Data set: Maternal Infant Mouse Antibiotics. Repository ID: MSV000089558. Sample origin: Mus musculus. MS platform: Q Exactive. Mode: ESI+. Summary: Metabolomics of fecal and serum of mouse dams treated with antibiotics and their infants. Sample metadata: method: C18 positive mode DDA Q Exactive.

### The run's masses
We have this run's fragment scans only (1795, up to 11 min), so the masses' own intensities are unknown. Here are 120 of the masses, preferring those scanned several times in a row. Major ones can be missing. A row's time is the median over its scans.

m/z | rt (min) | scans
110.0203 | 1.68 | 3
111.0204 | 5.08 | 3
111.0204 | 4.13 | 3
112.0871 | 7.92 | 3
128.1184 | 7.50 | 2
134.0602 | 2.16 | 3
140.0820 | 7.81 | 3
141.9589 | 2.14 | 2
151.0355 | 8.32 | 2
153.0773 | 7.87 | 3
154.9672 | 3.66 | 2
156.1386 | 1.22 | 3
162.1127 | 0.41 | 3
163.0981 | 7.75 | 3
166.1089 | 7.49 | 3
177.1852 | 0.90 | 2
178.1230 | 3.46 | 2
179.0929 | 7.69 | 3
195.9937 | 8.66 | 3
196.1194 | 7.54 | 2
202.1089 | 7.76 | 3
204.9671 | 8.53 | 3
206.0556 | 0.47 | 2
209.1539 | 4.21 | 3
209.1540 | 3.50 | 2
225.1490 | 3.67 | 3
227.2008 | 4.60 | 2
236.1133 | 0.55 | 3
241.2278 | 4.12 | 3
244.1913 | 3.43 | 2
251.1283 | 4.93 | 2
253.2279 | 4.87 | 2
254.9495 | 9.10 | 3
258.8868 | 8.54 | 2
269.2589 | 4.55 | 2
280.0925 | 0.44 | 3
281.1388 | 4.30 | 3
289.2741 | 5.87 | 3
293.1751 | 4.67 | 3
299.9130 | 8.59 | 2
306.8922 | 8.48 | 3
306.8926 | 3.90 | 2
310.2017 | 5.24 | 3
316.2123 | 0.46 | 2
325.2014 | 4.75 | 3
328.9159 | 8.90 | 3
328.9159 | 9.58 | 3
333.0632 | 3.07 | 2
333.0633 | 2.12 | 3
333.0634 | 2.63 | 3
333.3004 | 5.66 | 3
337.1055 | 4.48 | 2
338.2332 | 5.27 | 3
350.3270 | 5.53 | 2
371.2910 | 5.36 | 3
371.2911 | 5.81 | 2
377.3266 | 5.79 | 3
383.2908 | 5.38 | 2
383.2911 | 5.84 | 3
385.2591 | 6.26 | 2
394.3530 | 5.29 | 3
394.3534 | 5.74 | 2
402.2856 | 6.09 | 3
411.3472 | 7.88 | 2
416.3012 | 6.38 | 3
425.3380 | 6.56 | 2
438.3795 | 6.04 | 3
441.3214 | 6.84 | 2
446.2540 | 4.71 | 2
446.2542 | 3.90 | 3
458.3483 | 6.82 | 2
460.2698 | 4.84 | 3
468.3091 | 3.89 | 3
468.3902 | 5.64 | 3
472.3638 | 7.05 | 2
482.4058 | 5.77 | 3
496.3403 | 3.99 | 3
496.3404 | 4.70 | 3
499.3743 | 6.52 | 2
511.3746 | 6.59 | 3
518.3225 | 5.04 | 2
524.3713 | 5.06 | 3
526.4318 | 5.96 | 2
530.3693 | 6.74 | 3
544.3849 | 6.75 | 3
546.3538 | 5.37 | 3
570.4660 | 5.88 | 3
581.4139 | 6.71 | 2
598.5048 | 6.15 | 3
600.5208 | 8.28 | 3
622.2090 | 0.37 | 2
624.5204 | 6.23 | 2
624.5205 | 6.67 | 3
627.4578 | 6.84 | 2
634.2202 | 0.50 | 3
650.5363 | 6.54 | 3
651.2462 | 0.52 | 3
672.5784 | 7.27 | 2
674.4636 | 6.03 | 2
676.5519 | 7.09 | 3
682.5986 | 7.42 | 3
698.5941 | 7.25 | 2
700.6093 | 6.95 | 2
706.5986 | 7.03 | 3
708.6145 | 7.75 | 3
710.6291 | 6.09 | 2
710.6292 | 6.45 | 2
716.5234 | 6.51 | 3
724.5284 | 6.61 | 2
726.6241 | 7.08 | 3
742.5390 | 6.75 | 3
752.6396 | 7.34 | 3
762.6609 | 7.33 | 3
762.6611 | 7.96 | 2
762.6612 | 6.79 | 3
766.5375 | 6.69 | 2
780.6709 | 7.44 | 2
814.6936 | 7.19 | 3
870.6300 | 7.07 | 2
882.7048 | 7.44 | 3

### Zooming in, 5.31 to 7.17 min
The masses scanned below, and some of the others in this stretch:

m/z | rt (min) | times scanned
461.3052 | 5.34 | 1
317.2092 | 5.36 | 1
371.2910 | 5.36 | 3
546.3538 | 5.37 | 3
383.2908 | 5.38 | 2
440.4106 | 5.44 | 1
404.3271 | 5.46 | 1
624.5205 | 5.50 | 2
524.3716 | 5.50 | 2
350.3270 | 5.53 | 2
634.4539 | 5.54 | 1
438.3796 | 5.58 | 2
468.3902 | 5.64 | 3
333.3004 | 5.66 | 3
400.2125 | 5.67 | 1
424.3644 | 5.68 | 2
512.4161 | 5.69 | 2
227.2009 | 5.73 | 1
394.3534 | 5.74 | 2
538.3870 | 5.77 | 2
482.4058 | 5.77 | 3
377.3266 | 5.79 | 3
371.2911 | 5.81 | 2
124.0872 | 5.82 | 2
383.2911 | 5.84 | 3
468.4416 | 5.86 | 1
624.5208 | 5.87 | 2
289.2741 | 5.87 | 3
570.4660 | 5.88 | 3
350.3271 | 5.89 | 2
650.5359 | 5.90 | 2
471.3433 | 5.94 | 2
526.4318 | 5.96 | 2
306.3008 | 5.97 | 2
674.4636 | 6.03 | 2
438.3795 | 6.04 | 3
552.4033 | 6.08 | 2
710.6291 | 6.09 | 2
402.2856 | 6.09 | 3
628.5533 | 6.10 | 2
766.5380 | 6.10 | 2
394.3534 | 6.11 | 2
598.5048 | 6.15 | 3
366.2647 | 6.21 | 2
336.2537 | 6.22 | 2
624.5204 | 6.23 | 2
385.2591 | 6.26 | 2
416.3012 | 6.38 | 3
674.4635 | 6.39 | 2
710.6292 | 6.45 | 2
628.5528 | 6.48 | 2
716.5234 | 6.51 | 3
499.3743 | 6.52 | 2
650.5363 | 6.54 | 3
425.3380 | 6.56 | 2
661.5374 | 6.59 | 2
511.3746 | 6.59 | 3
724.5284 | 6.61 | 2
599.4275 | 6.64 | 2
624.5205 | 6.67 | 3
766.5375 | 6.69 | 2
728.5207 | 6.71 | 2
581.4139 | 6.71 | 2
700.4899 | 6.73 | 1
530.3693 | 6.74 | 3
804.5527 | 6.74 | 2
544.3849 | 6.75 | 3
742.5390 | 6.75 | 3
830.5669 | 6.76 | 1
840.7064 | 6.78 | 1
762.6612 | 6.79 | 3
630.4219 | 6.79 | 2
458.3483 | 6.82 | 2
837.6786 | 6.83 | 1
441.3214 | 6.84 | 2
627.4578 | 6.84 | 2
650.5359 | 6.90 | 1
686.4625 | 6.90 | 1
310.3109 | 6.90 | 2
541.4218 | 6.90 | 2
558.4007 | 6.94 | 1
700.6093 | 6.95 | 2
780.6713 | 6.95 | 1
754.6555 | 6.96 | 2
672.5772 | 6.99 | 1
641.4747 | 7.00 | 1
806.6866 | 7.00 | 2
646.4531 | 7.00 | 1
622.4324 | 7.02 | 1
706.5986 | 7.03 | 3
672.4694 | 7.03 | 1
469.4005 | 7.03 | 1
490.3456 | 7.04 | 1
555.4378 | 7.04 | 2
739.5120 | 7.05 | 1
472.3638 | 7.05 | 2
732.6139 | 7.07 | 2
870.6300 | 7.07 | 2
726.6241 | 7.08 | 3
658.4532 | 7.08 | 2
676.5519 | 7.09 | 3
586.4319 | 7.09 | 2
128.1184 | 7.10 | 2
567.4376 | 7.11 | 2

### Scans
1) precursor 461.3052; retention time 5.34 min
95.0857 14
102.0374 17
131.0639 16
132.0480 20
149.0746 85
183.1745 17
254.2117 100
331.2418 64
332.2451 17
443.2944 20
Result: C23H45N2O5S+; most likely C23H44N2O5S as [M+H]+. No structure assigned.
Assigned peaks: 95.0857 = C7H11+; 102.0374 = C4H8NS+; 131.0639 = C5H11N2S+; 132.0480 = C5H10NOS+; 149.0746 = C5H13N2OS+; 183.1745 = C12H23O+; 254.2117 = C15H28NO2+; 331.2418 = C17H35N2O2S+; 443.2944 = C23H43N2O4S+ loss of H2O
Candidates for C23H44N2O5S [M+H]+, with the chance of each: CCCCCCCCCCCC(=O)N(CCC(=O)NCCS)C(=O)C(O)C(C)(C)CO 24%; CCCCCCCCCCCC(=O)SCCNC(=O)CCNC(=O)C(O)C(C)(C)CO (in silico) 7%; none of these 69%

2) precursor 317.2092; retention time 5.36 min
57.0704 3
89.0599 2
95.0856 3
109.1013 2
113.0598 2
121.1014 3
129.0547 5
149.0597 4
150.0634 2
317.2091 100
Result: Composition C18H30NaO3+; not identified further. Another ion of the same compound would help confirm this.
Assigned peaks: 57.0704 = C4H9+; 95.0856 = C7H11+; 109.1013 = C8H13+; 113.0598 = C6H9O2+; 121.1014 = C9H13+; 129.0547 = C6H9O3+; 149.0597 = C9H9O2+; 317.2091 = precursor

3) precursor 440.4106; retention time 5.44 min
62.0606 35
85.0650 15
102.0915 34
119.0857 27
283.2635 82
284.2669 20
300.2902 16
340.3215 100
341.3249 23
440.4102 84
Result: C27H54NO3+; most likely C27H53NO3 as [M+H]+. No structure assigned. Likely class: Fatty Acyls.
Assigned peaks: 62.0606 = C2H8NO+; 85.0650 = C5H9O+; 102.0915 = C5H12NO+; 119.0857 = C9H11+; 283.2635 = C18H35O2+; 300.2902 = C18H38NO2+; 340.3215 = C21H42NO2+; 440.4102 = precursor
Candidates for C27H53NO3 [M+H]+, with the chance of each: CCCCCCCCCCCCCCCC(=O)OCCN1C(C)(C)CC(O)CC1(C)C (in silico) 20%; none of these 80%

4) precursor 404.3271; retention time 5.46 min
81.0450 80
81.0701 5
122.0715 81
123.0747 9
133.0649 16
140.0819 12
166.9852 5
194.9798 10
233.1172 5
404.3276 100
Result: C24H42N3O2+; most likely C24H41N3O2 as [M+H]+. No structure assigned.
Assigned peaks: 81.0450 = C4H5N2+; 81.0701 = C6H9+; 122.0715 = C6H8N3+; 133.0649 = C9H9O+; 140.0819 = C6H10N3O+; 404.3276 = precursor
Candidates for C24H41N3O2 [M+H]+, with the chance of each: CCCCCCCCC=CCCCCCCCC(=O)OCc1cnc(C)nc1N (in silico) 18%; none of these 82%

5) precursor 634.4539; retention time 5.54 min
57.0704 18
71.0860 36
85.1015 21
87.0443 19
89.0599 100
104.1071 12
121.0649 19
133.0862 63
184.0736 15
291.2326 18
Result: Composition C33H64NO10+; not identified further.
Assigned peaks: 57.0704 = C4H9+; 71.0860 = C5H11+; 85.1015 = C6H13+; 87.0443 = C4H7O2+; 89.0599 = C4H9O2+; 121.0649 = C8H9O+; 133.0862 = C6H13O3+; 291.2326 = C19H31O2+

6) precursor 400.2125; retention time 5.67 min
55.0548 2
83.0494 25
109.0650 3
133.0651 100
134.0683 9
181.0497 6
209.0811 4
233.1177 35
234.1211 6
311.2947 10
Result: C23H30NO5+; most likely C23H26O5 as [M+NH4]+. No structure assigned. Likely class: Benzene and substituted derivatives.
Assigned peaks: 83.0494 = C5H7O+; 133.0651 = C9H9O+; 181.0497 = C9H9O4+; 209.0811 = C11H13O4+; 233.1177 = C14H17O3+

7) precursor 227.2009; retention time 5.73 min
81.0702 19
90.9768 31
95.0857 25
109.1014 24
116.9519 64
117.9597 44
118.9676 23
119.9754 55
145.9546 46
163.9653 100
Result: C14H27O2+; most likely C14H26O2 as [M+H]+. No structure assigned. Some main peaks are unassigned, so the spectrum may be mixed.

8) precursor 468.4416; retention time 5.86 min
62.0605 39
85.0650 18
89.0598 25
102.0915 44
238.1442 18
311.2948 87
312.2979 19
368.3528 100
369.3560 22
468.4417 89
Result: C29H58NO3+; most likely C29H57NO3 as [M+H]+. No structure assigned.
Assigned peaks: 62.0605 = C2H8NO+; 85.0650 = C5H9O+; 102.0915 = C5H12NO+; 311.2948 = C20H39O2+; 368.3528 = C23H46NO2+; 468.4417 = precursor
Candidates for C29H57NO3 [M+H]+, with the chance of each: CCCCCCCCCCCCCCCCCC(=O)OCCN1C(C)(C)CC(O)CC1(C)C 49%; none of these 51%

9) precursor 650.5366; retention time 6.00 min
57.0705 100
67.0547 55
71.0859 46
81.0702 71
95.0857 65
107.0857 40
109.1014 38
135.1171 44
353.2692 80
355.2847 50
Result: Best ion formula, uncertain: C37H73NNaO6+. Another ion of the same compound would help confirm this.
Assigned peaks: 57.0705 = C4H9+; 67.0547 = C5H7+; 71.0859 = C5H11+; 81.0702 = C6H9+; 95.0857 = C7H11+; 107.0857 = C8H11+; 109.1014 = C8H13+; 135.1171 = C10H15+; 353.2692 = C21H37O4+; 355.2847 = C21H39O4+

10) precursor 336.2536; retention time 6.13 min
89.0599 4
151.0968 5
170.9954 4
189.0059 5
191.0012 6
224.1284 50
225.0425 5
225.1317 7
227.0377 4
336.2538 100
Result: Composition C20H34NO3+; not identified further.
Assigned peaks: 224.1284 = C12H18NO3+; 336.2538 = precursor

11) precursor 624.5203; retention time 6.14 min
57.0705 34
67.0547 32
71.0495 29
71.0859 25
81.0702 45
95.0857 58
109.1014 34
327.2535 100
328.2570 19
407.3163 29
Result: Best ion formula, uncertain: C37H70NO6+.
Assigned peaks: 57.0705 = C4H9+; 67.0547 = C5H7+; 71.0495 = C4H7O+; 71.0859 = C5H11+; 81.0702 = C6H9+; 95.0857 = C7H11+; 109.1014 = C8H13+; 327.2535 = C19H35O4+; 407.3163 = C25H43O4+

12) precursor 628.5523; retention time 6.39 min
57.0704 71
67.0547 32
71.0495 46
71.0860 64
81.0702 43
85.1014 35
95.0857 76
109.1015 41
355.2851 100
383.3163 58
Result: Best ion formula, uncertain: C37H74NO6+.
Assigned peaks: 57.0704 = C4H9+; 67.0547 = C5H7+; 71.0495 = C4H7O+; 71.0860 = C5H11+; 81.0702 = C6H9+; 85.1014 = C6H13+; 95.0857 = C7H11+; 109.1015 = C8H13+; 355.2851 = C21H39O4+; 383.3163 = C23H43O4+

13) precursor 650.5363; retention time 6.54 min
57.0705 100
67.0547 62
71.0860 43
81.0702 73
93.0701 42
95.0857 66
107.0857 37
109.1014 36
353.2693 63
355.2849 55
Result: Best ion formula, uncertain: C37H73NNaO6+. Another ion of the same compound would help confirm this.
Assigned peaks: 57.0705 = C4H9+; 67.0547 = C5H7+; 71.0860 = C5H11+; 81.0702 = C6H9+; 93.0701 = C7H9+; 95.0857 = C7H11+; 107.0857 = C8H11+; 109.1014 = C8H13+; 353.2693 = C21H37O4+; 355.2849 = C21H39O4+

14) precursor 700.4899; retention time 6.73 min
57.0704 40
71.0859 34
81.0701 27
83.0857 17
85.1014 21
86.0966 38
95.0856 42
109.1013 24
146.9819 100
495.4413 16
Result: Level 3: C36H72NO8P | [M+Na]+ | PC 28:0 or isomer.
Assigned peaks: 57.0704 = C4H9+; 71.0859 = C5H11+; 81.0701 = C6H9+; 83.0857 = C6H11+; 85.1014 = C6H13+; 86.0966 = C5H12N+; 95.0856 = C7H11+; 109.1013 = C8H13+; 146.9819 = C2H5NaO4P+; 495.4413 = C31H59O4+

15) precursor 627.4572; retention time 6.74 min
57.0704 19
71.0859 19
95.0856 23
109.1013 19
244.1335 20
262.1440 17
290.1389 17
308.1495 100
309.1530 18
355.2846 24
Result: C34H63N2O8+; most likely C34H59NO8 as [M+NH4]+. No structure assigned.
Assigned peaks: 57.0704 = C4H9+; 71.0859 = C5H11+; 95.0856 = C7H11+; 109.1013 = C8H13+; 244.1335 = C15H18NO2+; 262.1440 = C15H20NO3+; 290.1389 = C16H20NO4+; 308.1495 = C16H22NO5+; 355.2846 = C21H39O4+

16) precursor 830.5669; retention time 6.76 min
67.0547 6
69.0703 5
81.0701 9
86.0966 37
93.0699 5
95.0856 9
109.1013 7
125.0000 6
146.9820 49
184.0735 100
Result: Composition C46H82NNaO8P+; not identified further.
Assigned peaks: 67.0547 = C5H7+; 69.0703 = C5H9+; 81.0701 = C6H9+; 86.0966 = C5H12N+; 93.0699 = C7H9+; 95.0856 = C7H11+; 109.1013 = C8H13+; 146.9820 = C2H5NaO4P+

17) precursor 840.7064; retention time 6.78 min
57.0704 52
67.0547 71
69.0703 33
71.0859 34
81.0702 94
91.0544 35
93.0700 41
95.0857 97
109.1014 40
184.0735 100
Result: Small ions: 109.1014 C8H13+, 95.0857 C7H11+, 93.0700 C7H9+, 91.0544 C7H7+, 81.0702 C6H9+, 71.0859 C5H11+, 69.0703 C5H9+, 67.0547 C5H7+, 57.0704 C4H9+.

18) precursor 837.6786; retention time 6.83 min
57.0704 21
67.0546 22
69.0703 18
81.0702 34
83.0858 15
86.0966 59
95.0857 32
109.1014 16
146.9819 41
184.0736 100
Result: Small ions: 109.1014 C8H13+, 95.0857 C7H11+, 86.0966 C5H12N+, 83.0858 C6H11+, 81.0702 C6H9+, 69.0703 C5H9+, 67.0546 C5H7+, 57.0704 C4H9+.

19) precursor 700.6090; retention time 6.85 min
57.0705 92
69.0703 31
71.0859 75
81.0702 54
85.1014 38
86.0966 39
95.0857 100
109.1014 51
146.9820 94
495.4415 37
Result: Best ion formula, uncertain: C41H82NO7+.
Assigned peaks: 57.0705 = C4H9+; 69.0703 = C5H9+; 71.0859 = C5H11+; 81.0702 = C6H9+; 85.1014 = C6H13+; 95.0857 = C7H11+; 109.1014 = C8H13+; 495.4415 = C31H59O4+

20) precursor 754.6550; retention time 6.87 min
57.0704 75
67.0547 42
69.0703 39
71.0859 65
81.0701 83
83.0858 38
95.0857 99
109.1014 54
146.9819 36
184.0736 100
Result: Small ions: 109.1014 C8H13+, 95.0857 C7H11+, 83.0858 C6H11+, 81.0701 C6H9+, 71.0859 C5H11+, 69.0703 C5H9+, 67.0547 C5H7+, 57.0704 C4H9+.

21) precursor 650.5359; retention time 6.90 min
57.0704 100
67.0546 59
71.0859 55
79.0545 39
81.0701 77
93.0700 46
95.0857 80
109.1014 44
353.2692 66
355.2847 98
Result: Lipid: TG 36:3 (C39H68O6, [M+NH4]+).
Assigned peaks: 57.0704 = C4H9+; 67.0546 = C5H7+; 71.0859 = C5H11+; 79.0545 = C6H7+; 81.0701 = C6H9+; 93.0700 = C7H9+; 95.0857 = C7H11+; 109.1014 = C8H13+; 353.2692 = C21H37O4+; 355.2847 = C21H39O4+

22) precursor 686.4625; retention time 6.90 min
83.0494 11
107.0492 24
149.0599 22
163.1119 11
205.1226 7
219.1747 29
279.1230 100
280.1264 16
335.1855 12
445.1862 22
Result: C40H64NO8+; most likely C40H60O8 as [M+NH4]+. No structure assigned. Likely class: Benzene and substituted derivatives.
Assigned peaks: 83.0494 = C5H7O+; 107.0492 = C7H7O+; 149.0599 = C9H9O2+; 163.1119 = C11H15O+; 205.1226 = C13H17O2+; 219.1747 = C15H23O+; 279.1230 = C15H19O5+; 335.1855 = C19H27O5+; 445.1862 = C24H29O8+
Candidates for C40H60O8 [M+NH4]+, with the chance of each: CC(C)(C)c1cc(CCC(=O)OCC2(COC(=O)CCc3cc(C(C)(C)C)c(O)c(C(C)(C)C)c3)COCOC2)cc(C(C)(C)C)c1O (in silico) 19%; CC(COC=O)(COC(=O)CCc1cc(C(C)(C)C)c(O)c(C(C)(C)C)c1)COC(=O)CCc1cc(C(C)(C)C)c(O)c(C(C)(C)C)c1 5%; none of these 76%

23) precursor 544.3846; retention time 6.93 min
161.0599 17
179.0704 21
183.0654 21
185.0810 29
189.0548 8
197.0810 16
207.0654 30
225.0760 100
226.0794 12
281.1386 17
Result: C29H54NO8+; most likely C29H50O8 as [M+NH4]+. No structure assigned. A better scan would help confirm this.
Assigned peaks: 161.0599 = C10H9O2+; 179.0704 = C10H11O3+; 183.0654 = C9H11O4+; 185.0810 = C9H13O4+; 189.0548 = C11H9O3+; 197.0810 = C10H13O4+; 207.0654 = C11H11O4+; 225.0760 = C11H13O5+; 281.1386 = C15H21O5+

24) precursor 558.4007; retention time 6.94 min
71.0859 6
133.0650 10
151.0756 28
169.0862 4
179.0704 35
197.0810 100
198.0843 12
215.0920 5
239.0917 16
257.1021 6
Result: C30H56NO8+; most likely C30H52O8 as [M+NH4]+. No structure assigned.
Assigned peaks: 71.0859 = C5H11+; 133.0650 = C9H9O+; 151.0756 = C9H11O2+; 169.0862 = C9H13O3+; 179.0704 = C10H11O3+; 197.0810 = C10H13O4+; 215.0920 = C10H15O5+; 239.0917 = C12H15O5+; 257.1021 = C12H17O6+

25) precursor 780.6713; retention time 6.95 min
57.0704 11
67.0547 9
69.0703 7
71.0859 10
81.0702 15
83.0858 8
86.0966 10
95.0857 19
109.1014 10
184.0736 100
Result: Small ions: 109.1014 C8H13+, 95.0857 C7H11+, 86.0966 C5H12N+, 83.0858 C6H11+, 81.0702 C6H9+, 71.0859 C5H11+, 69.0703 C5H9+, 67.0547 C5H7+, 57.0704 C4H9+.

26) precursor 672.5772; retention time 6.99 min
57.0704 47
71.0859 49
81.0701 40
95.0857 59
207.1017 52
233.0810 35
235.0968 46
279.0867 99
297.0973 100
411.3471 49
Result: Best ion formula, uncertain: C39H78NO7+. A better scan would help confirm this.
Assigned peaks: 57.0704 = C4H9+; 71.0859 = C5H11+; 81.0701 = C6H9+; 95.0857 = C7H11+; 207.1017 = C12H15O3+; 235.0968 = C13H15O4+; 411.3471 = C25H47O4+

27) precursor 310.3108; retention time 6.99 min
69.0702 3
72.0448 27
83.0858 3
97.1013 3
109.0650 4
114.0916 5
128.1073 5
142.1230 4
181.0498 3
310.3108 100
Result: Composition C20H40NO+; not identified further.
Assigned peaks: 69.0702 = C5H9+; 72.0448 = C3H6NO+; 83.0858 = C6H11+; 97.1013 = C7H13+; 109.0650 = C7H9O+; 114.0916 = C6H12NO+; 128.1073 = C7H14NO+; 142.1230 = C8H16NO+; 310.3108 = precursor

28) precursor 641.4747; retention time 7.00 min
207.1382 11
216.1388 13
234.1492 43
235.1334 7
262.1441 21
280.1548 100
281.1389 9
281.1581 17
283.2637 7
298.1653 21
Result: Best ion formula, uncertain: C35H65N2O8+.
Assigned peaks: 207.1382 = C13H19O2+; 216.1388 = C14H18NO+; 234.1492 = C14H20NO2+; 235.1334 = C14H19O3+; 262.1441 = C15H20NO3+; 280.1548 = C15H22NO4+; 281.1389 = C15H21O5+; 283.2637 = C18H35O2+; 298.1653 = C15H24NO5+

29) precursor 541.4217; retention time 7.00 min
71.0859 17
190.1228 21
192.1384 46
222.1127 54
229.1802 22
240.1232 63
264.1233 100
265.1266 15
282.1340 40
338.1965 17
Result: Tentative formulas, best first: C30H57N2O6+, score 0.78. If right, neutral C30H53NO6, [M+NH4]+. If C30H57N2O6+: fragment formulas: 282.1340 C14H20NO5+, 264.1233 C14H18NO4+, 240.1232 C12H18NO4+, 229.1802 C13H25O3+, 222.1127 C12H16NO3+, 192.1384 C12H18NO+, 190.1228 C12H16NO+, 71.0859 C5H11+.

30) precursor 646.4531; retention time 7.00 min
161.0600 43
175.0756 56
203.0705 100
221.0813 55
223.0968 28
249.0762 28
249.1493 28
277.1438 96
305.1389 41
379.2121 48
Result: No confident match or formula.

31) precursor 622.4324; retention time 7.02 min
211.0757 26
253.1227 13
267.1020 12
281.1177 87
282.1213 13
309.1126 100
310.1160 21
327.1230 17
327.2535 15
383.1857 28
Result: Unassigned.

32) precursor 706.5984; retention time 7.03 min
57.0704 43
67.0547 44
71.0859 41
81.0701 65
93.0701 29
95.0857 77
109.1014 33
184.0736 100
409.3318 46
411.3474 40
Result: Level 4: C43H80NO6+.
Assigned peaks: 57.0704 = C4H9+; 67.0547 = C5H7+; 71.0859 = C5H11+; 81.0701 = C6H9+; 93.0701 = C7H9+; 95.0857 = C7H11+; 109.1014 = C8H13+; 409.3318 = C25H45O4+; 411.3474 = C25H47O4+

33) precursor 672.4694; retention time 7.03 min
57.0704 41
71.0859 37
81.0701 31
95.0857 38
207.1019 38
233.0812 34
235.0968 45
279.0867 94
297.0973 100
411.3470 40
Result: Small ions: 95.0857 C7H11+, 81.0701 C6H9+, 71.0859 C5H11+, 57.0704 C4H9+.

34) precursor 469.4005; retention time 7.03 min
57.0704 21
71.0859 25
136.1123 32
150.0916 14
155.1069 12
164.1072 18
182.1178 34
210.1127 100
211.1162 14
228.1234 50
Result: Best ion formula, uncertain: C27H53N2O4+. Another ion of the same compound would help confirm this.
Assigned peaks: 57.0704 = C4H9+; 71.0859 = C5H11+; 136.1123 = C9H14N+; 150.0916 = C9H12NO+; 155.1069 = C9H15O2+; 164.1072 = C10H14NO+; 182.1178 = C10H16NO2+; 210.1127 = C11H16NO3+; 228.1234 = C11H18NO4+

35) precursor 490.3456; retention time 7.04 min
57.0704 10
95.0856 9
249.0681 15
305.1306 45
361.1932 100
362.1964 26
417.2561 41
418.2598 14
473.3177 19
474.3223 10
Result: Best ion formula, uncertain: C29H49NO3P+. Likely class: Benzene and substituted derivatives. A better scan would help confirm this.
Assigned peaks: 57.0704 = C4H9+; 95.0856 = C7H11+; 249.0681 = C13H14O3P+; 305.1306 = C17H22O3P+; 361.1932 = C21H30O3P+; 417.2561 = C25H38O3P+ loss of C4H11N; 473.3177 = C29H46O3P+ loss of NH3
Candidates for C29H45O3P [M+NH4]+, with the chance of each: bis(2,4-ditert-butylphenyl) methyl phosphite, COP(Oc1ccc(C(C)(C)C)cc1C(C)(C)C)Oc1ccc(C(C)(C)C)cc1C(C)(C)C 29%; CC(C)(C)c1ccc(OP(C)(=O)Oc2ccc(C(C)(C)C)cc2C(C)(C)C)c(C(C)(C)C)c1 8%; none of these 63%

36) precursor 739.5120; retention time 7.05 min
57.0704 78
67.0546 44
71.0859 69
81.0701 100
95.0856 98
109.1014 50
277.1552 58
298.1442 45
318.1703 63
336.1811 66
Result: Small ions: 109.1014 C8H13+, 95.0856 C7H11+, 81.0701 C6H9+, 71.0859 C5H11+, 67.0546 C5H7+, 57.0704 C4H9+. Tentative formulas, best first: C40H71N2O10+, score 0.47.

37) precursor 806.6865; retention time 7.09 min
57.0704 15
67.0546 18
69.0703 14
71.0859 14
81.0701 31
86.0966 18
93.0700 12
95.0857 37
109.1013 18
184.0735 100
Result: Small ions: 109.1013 C8H13+, 95.0857 C7H11+, 93.0700 C7H9+, 86.0966 C5H12N+, 81.0701 C6H9+, 71.0859 C5H11+, 69.0703 C5H9+, 67.0546 C5H7+, 57.0704 C4H9+.

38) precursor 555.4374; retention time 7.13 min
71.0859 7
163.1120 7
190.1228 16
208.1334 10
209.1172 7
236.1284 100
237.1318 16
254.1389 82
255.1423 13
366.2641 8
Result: Best ion formula, uncertain: C31H59N2O6+.
Assigned peaks: 71.0859 = C5H11+; 163.1120 = C11H15O+; 190.1228 = C12H16NO+; 208.1334 = C12H18NO2+; 209.1172 = C12H17O3+; 236.1284 = C13H18NO3+; 254.1389 = C13H20NO4+; 366.2641 = C21H36NO4+

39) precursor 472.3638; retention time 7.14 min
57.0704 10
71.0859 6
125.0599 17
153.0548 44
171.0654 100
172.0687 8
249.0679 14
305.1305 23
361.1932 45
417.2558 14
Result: C26H50NO6+; most likely C26H46O6 as [M+NH4]+. No structure assigned.
Assigned peaks: 57.0704 = C4H9+; 71.0859 = C5H11+; 125.0599 = C7H9O2+; 153.0548 = C8H9O3+; 171.0654 = C8H11O4+

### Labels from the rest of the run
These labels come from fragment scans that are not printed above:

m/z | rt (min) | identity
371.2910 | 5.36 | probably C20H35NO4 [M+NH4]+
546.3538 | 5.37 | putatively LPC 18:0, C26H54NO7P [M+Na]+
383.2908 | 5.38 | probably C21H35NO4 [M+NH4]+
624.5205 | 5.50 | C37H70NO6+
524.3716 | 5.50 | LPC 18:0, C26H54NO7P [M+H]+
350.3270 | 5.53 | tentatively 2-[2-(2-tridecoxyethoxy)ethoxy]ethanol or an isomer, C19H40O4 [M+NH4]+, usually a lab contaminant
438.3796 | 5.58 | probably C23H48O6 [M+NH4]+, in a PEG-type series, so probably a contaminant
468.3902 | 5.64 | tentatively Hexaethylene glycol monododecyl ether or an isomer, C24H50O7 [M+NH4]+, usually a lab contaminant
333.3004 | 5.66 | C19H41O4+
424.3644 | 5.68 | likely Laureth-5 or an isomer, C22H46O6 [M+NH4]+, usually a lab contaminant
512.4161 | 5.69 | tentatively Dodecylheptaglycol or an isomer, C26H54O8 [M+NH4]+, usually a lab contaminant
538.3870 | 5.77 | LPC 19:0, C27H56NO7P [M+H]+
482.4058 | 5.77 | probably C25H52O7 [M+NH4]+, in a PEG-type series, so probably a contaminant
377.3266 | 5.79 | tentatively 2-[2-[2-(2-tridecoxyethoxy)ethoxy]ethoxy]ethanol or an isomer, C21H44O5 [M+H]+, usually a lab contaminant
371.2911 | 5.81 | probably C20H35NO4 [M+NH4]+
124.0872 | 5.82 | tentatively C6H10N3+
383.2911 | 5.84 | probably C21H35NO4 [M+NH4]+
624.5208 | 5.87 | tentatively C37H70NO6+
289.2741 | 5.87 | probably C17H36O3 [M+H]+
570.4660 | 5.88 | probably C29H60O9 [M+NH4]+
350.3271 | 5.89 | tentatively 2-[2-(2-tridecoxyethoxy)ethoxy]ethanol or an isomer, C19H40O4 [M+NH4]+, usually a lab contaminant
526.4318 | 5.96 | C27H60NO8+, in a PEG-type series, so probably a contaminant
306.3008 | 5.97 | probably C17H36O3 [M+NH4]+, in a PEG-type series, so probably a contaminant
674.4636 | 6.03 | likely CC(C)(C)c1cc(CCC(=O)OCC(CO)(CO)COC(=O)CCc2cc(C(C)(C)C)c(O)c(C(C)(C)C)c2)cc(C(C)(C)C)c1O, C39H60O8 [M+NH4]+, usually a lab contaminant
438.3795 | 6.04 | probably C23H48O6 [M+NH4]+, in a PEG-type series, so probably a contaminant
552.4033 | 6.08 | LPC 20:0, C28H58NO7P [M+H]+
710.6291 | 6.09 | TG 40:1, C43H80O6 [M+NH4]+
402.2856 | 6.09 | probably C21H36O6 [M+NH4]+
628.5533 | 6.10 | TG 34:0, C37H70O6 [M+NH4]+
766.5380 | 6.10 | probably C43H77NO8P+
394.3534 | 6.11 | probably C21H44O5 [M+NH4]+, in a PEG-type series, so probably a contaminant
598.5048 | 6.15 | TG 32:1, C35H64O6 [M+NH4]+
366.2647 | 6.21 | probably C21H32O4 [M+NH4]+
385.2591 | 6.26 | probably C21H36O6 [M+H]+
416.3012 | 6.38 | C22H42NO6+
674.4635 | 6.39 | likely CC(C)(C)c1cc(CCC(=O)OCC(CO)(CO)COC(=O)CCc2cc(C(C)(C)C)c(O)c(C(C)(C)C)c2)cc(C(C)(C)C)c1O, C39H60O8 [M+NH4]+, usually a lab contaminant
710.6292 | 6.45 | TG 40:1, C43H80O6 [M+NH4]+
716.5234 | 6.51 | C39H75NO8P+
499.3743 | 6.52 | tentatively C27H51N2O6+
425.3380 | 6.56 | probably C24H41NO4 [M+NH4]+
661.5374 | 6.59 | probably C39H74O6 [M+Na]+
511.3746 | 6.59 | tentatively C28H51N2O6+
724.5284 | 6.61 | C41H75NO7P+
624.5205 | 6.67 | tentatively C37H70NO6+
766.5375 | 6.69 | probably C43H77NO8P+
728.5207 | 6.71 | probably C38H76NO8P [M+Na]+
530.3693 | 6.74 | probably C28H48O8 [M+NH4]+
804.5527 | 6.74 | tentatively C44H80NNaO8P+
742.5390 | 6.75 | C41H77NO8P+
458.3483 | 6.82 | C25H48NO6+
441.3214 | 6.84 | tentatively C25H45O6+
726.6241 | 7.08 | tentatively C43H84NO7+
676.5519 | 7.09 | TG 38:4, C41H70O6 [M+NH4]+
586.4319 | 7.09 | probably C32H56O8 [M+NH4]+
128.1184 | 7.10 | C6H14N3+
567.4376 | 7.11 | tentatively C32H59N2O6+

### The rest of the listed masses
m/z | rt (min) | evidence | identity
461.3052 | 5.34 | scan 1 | probably C23H44N2O5S [M+H]+
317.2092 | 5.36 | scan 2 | probably C18H30NaO3+
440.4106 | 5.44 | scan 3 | probably C27H53NO3 [M+H]+
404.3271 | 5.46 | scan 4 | probably C24H41N3O2 [M+H]+
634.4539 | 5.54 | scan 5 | C33H64NO10+
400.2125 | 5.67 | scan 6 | probably C23H26O5 [M+NH4]+
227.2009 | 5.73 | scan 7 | probably C14H26O2 [M+H]+ (the spectrum may be mixed)
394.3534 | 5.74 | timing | probably [M+NH4]+ of the molecule that gives 377.3266 (C21H44O5), usually a lab contaminant
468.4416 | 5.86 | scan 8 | probably C29H57NO3 [M+H]+
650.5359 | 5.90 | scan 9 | tentatively C37H73NNaO6+
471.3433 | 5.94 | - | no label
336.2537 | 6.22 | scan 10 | C20H34NO3+
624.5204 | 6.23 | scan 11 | tentatively C37H70NO6+
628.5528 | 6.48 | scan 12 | tentatively C37H74NO6+
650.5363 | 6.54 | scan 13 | tentatively C37H73NNaO6+
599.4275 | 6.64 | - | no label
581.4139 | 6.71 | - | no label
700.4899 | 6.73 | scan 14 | tentatively PC 28:0 or an isomer, C36H72NO8P [M+Na]+
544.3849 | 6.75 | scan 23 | probably C29H50O8 [M+NH4]+
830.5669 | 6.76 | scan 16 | C46H82NNaO8P+
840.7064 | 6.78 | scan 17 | no label
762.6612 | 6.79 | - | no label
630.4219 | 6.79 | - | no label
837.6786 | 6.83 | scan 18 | no label
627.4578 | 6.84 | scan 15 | probably C34H59NO8 [M+NH4]+
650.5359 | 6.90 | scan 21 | TG 36:3, C39H68O6 [M+NH4]+
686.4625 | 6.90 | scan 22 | probably C40H60O8 [M+NH4]+
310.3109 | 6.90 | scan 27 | C20H40NO+
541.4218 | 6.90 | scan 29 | no label
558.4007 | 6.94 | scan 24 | probably C30H52O8 [M+NH4]+
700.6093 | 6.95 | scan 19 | tentatively C41H82NO7+
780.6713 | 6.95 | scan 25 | no label
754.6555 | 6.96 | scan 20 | no label
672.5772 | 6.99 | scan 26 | tentatively C39H78NO7+
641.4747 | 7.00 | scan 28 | tentatively C35H65N2O8+
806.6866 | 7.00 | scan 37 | no label
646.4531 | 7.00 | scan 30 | no label
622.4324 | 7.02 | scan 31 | no label
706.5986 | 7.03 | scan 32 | C43H80NO6+
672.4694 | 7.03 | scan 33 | no label
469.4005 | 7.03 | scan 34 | tentatively C27H53N2O4+
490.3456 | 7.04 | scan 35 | tentatively C29H49NO3P+
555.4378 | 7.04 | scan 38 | tentatively C31H59N2O6+
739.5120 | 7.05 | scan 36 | no label
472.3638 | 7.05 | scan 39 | probably C26H46O6 [M+NH4]+
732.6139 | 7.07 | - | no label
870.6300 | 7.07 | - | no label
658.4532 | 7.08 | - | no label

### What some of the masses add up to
- At 5.79 min, 2 masses probably come from one molecule, tentatively 2-[2-[2-(2-tridecoxyethoxy)ethoxy]ethoxy]ethanol or an isomer (C21H44O5), usually a lab contaminant: 377.3266 [M+H]+ and 394.3534 [M+NH4]+.